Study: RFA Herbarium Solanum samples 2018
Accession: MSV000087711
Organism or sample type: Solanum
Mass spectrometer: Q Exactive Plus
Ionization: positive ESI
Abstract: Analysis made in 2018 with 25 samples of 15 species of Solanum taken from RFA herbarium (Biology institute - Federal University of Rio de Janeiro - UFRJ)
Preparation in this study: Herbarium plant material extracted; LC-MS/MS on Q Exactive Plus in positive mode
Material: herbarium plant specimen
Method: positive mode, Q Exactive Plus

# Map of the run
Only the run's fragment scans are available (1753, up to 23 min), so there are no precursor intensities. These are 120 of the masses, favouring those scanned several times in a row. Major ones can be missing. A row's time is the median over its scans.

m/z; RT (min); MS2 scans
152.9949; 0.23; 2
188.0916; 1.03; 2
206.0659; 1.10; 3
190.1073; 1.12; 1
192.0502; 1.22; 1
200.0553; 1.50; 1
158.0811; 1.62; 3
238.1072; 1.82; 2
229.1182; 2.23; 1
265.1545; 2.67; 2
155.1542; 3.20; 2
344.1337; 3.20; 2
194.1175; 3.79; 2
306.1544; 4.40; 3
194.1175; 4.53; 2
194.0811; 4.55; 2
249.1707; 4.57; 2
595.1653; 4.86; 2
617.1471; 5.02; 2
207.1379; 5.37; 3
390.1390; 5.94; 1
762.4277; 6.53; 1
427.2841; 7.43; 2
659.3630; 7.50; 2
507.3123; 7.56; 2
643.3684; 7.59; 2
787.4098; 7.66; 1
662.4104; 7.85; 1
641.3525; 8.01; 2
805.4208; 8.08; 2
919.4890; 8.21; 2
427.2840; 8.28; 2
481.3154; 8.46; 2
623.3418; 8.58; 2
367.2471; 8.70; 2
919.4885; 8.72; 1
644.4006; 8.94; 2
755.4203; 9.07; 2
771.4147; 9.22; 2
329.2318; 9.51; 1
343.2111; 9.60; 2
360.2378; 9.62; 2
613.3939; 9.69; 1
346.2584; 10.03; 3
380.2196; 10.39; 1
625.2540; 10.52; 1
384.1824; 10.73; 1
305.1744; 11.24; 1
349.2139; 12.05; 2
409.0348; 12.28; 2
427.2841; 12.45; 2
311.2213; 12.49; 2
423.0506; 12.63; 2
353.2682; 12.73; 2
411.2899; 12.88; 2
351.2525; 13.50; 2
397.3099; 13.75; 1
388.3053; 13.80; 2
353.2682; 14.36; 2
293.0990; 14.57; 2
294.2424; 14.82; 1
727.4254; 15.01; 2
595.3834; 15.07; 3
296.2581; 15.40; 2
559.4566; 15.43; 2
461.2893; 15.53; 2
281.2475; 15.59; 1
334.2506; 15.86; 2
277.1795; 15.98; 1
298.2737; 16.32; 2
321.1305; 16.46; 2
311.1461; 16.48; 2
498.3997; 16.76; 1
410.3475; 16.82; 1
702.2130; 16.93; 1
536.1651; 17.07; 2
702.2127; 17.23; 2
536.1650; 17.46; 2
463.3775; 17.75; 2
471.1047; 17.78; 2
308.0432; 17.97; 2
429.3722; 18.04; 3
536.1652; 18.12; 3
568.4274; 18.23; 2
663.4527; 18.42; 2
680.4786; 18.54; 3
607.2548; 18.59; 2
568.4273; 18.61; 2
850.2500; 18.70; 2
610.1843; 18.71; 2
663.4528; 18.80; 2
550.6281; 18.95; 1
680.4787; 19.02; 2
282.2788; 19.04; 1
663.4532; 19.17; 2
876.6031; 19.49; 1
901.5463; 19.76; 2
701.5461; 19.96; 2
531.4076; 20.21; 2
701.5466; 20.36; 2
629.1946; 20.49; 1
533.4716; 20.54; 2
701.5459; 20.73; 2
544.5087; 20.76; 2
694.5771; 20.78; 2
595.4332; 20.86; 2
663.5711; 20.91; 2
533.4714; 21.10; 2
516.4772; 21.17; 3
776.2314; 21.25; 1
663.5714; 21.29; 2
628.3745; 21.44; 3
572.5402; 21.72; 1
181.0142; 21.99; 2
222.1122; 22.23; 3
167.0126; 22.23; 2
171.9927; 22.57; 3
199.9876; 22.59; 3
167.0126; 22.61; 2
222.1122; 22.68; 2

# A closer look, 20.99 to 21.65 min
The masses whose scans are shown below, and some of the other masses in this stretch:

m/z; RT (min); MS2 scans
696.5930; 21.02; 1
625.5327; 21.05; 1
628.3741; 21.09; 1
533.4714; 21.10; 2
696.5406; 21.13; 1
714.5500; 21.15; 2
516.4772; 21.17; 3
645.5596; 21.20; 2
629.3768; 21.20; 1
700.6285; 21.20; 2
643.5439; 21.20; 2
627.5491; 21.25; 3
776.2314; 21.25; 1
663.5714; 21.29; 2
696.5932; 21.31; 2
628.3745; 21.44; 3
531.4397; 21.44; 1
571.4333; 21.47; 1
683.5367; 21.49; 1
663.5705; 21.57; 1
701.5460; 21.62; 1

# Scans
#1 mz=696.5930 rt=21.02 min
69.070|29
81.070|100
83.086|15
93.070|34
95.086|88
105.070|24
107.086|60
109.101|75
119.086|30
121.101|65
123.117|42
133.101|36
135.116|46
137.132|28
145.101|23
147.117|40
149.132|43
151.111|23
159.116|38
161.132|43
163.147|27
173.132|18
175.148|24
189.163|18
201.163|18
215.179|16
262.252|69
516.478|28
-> Fragments with one fitting formula: 121.101 C9H13+, 109.101 C8H13+, 107.086 C8H11+, 95.086 C7H11+, 81.070 C6H9+. Tentative formulas, best first: C45H78NO4+ 0.58. Top candidate: [M+NH4]+ of C45H74O4. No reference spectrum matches.

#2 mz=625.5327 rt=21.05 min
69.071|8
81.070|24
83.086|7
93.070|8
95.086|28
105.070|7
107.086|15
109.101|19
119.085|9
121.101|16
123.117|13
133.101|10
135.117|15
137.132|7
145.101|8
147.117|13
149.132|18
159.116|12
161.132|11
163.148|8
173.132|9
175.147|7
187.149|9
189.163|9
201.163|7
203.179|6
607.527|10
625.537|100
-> Tentative composition C45H69O+.

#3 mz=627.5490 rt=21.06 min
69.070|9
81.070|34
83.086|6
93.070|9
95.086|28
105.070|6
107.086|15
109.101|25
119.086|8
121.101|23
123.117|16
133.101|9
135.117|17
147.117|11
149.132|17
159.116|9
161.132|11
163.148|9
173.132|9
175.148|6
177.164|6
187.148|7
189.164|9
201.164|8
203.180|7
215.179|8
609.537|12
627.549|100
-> Losses from the precursor: H2O to 609.537. Fragments with one fitting formula: 149.132 C11H17+, 121.101 C9H13+, 109.101 C8H13+, 95.086 C7H11+, 81.070 C6H9+. Tentative formulas, best first: C45H71O+ 0.81. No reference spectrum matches.

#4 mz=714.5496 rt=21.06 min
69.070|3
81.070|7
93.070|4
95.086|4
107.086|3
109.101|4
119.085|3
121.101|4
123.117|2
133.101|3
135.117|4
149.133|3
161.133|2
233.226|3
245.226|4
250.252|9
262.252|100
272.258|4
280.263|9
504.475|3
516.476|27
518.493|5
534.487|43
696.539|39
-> Losses from the precursor: H2O to 696.539, C6H12O6 to 534.487. C40H76NO9+; most likely C40H75NO9 as [M+H]+. No structure assigned. Likely class: Sphingolipids.

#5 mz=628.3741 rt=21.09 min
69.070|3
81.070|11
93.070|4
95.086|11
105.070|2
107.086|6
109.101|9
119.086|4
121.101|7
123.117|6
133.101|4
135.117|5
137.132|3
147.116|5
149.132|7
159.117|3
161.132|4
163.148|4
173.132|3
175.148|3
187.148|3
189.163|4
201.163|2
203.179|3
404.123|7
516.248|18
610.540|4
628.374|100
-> [M+H]+ of C38H49N3O5, probably Bemotrizinol, CCCCC(CC)COc1ccc(-c2nc(-c3ccc(OC)cc3)nc(-c3ccc(OCC(CC)CCCC)cc3O)n2)c(O)c1.
Candidates for C38H49N3O5 [M+H]+, with the chance of each: Bemotrizinol, CCCCC(CC)COc1ccc(-c2nc(-c3ccc(OC)cc3)nc(-c3ccc(OCC(CC)CCCC)cc3O)n2)c(O)c1, p=0.71 | other, p=0.29

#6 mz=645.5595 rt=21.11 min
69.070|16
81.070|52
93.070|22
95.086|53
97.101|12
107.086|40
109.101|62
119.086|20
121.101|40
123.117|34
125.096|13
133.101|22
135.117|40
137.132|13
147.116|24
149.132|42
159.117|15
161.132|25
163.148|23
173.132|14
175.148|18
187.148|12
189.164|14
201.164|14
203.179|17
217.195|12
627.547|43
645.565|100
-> Fragments with one fitting formula: 149.132 C11H17+, 109.101 C8H13+, 107.086 C8H11+, 95.086 C7H11+, 81.070 C6H9+. Tentative formulas, best first: C45H73O2+ 0.87. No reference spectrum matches.

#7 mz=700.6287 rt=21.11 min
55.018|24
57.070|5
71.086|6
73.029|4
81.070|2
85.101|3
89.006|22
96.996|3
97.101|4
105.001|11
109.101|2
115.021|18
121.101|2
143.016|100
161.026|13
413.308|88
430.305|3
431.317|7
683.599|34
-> Tentative composition C42H86NO4S+.

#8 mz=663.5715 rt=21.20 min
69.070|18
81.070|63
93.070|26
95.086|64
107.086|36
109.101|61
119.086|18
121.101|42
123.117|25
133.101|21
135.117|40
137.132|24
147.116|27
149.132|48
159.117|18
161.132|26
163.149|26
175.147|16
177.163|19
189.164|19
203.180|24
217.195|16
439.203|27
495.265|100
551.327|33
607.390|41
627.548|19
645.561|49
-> Losses from the precursor: H2O to 645.561. Tentative composition C45H75O3+.

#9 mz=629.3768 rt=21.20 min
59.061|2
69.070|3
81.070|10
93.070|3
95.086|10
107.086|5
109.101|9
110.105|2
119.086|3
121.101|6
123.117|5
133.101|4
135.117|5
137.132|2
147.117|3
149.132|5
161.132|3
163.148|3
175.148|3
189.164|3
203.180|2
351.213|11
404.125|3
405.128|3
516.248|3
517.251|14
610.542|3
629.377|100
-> Tentative composition C38H50N3O5+. What was isolated is the M+1 isotope of that ion.

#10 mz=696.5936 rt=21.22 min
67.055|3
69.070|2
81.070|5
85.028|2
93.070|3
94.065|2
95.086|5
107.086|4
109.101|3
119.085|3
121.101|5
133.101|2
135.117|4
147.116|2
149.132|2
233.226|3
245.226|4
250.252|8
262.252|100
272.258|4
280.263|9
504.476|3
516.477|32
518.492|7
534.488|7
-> Fragments with one fitting formula: 81.070 C6H9+. Tentative formulas, best first: C45H78NO4+ 0.50. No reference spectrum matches.

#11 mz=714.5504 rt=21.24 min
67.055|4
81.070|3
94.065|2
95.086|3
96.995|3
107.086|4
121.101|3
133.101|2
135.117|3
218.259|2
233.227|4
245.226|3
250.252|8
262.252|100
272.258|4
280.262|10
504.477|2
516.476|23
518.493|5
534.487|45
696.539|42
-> Losses from the precursor: H2O to 696.539, C6H12O6 to 534.487. C40H76NO9+; most likely C40H75NO9 as [M+H]+. No structure assigned. Likely class: Sphingolipids.

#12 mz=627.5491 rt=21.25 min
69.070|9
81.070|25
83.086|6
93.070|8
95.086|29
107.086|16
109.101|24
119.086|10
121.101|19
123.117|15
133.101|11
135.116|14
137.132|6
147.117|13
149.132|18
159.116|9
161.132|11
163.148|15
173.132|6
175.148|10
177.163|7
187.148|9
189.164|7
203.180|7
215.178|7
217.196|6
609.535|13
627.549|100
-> Fragments with one fitting formula: 149.132 C11H17+, 121.101 C9H13+, 109.101 C8H13+, 95.086 C7H11+, 81.070 C6H9+. Tentative formulas, best first: C45H71O+ 0.70. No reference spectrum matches.

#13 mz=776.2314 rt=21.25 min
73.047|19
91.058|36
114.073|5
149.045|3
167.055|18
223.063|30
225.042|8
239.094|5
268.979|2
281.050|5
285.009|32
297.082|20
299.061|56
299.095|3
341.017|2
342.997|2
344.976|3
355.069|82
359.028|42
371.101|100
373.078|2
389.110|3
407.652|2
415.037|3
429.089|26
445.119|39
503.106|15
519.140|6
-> Likely siloxane background ion.

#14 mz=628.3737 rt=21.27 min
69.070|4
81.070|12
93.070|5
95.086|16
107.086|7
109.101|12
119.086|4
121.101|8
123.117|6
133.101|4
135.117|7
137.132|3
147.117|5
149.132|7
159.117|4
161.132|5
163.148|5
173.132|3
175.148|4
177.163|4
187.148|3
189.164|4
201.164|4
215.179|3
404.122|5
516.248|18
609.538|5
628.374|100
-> [M+H]+ of C38H49N3O5, probably Bemotrizinol, CCCCC(CC)COc1ccc(-c2nc(-c3ccc(OC)cc3)nc(-c3ccc(OCC(CC)CCCC)cc3O)n2)c(O)c1.
Candidates for C38H49N3O5 [M+H]+, with the chance of each: Bemotrizinol, CCCCC(CC)COc1ccc(-c2nc(-c3ccc(OC)cc3)nc(-c3ccc(OCC(CC)CCCC)cc3O)n2)c(O)c1, p=0.71 | other, p=0.29

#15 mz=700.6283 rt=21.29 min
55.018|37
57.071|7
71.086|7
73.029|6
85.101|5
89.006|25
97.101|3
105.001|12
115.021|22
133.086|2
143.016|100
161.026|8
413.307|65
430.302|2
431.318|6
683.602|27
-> Losses from the precursor: NH3 to 683.602. Fragments with one fitting formula: 73.029 C3H5O2+. No confident formula. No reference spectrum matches.

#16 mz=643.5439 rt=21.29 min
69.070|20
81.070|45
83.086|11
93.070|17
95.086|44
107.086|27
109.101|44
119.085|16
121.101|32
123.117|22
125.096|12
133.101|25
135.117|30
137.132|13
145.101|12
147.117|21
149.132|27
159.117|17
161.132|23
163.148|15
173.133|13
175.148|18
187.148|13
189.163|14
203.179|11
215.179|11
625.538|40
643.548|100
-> Fragments with one fitting formula: 135.117 C10H15+, 121.101 C9H13+, 109.101 C8H13+, 95.086 C7H11+, 81.070 C6H9+. Tentative formulas, best first: C45H71O2+ 0.75. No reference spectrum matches.

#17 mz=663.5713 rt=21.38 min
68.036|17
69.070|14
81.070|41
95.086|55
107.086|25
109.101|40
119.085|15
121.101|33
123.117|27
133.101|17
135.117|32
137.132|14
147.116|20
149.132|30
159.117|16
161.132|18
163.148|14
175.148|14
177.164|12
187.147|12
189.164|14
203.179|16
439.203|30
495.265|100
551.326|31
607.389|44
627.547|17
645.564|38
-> Tentative composition C45H75O3+.

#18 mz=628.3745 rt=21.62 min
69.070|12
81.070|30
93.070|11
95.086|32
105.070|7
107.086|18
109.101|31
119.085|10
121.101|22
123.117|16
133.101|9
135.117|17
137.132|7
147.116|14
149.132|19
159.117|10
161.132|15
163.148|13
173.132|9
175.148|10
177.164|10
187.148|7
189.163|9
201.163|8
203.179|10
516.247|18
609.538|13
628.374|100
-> [M+H]+ of C38H49N3O5, probably Bemotrizinol, CCCCC(CC)COc1ccc(-c2nc(-c3ccc(OC)cc3)nc(-c3ccc(OCC(CC)CCCC)cc3O)n2)c(O)c1.
Candidates for C38H49N3O5 [M+H]+, with the chance of each: Bemotrizinol, CCCCC(CC)COc1ccc(-c2nc(-c3ccc(OC)cc3)nc(-c3ccc(OCC(CC)CCCC)cc3O)n2)c(O)c1, p=0.71 | other, p=0.29

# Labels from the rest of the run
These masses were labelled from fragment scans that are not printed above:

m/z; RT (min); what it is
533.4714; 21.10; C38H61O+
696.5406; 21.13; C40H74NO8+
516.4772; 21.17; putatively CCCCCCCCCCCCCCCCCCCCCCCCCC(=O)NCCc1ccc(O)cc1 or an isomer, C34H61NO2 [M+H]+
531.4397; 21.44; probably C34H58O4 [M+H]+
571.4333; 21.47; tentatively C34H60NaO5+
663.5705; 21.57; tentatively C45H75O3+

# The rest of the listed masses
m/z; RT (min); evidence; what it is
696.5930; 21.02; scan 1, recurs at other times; no label (perhaps background, or a peak's tail)
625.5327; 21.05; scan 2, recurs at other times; tentatively C45H69O+ (perhaps background, or a peak's tail)
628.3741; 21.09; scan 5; likely Bemotrizinol, C38H49N3O5 [M+H]+, usually a lab contaminant
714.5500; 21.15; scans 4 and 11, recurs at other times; probably C40H75NO9 [M+H]+ (perhaps background, or a peak's tail)
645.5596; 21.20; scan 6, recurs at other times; no label (perhaps background, or a peak's tail)
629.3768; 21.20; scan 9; perhaps an isotope peak of C38H50N3O5+
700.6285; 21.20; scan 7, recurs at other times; tentatively C42H86NO4S+ (perhaps background, or a peak's tail)
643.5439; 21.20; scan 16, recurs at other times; no label (perhaps background, or a peak's tail)
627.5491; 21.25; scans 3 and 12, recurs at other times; no label (perhaps background, or a peak's tail)
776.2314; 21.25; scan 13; probably a siloxane background ion
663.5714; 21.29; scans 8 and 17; tentatively C45H75O3+
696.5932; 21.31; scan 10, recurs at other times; no label (perhaps background, or a peak's tail)
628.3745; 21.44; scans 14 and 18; likely Bemotrizinol, C38H49N3O5 [M+H]+, usually a lab contaminant
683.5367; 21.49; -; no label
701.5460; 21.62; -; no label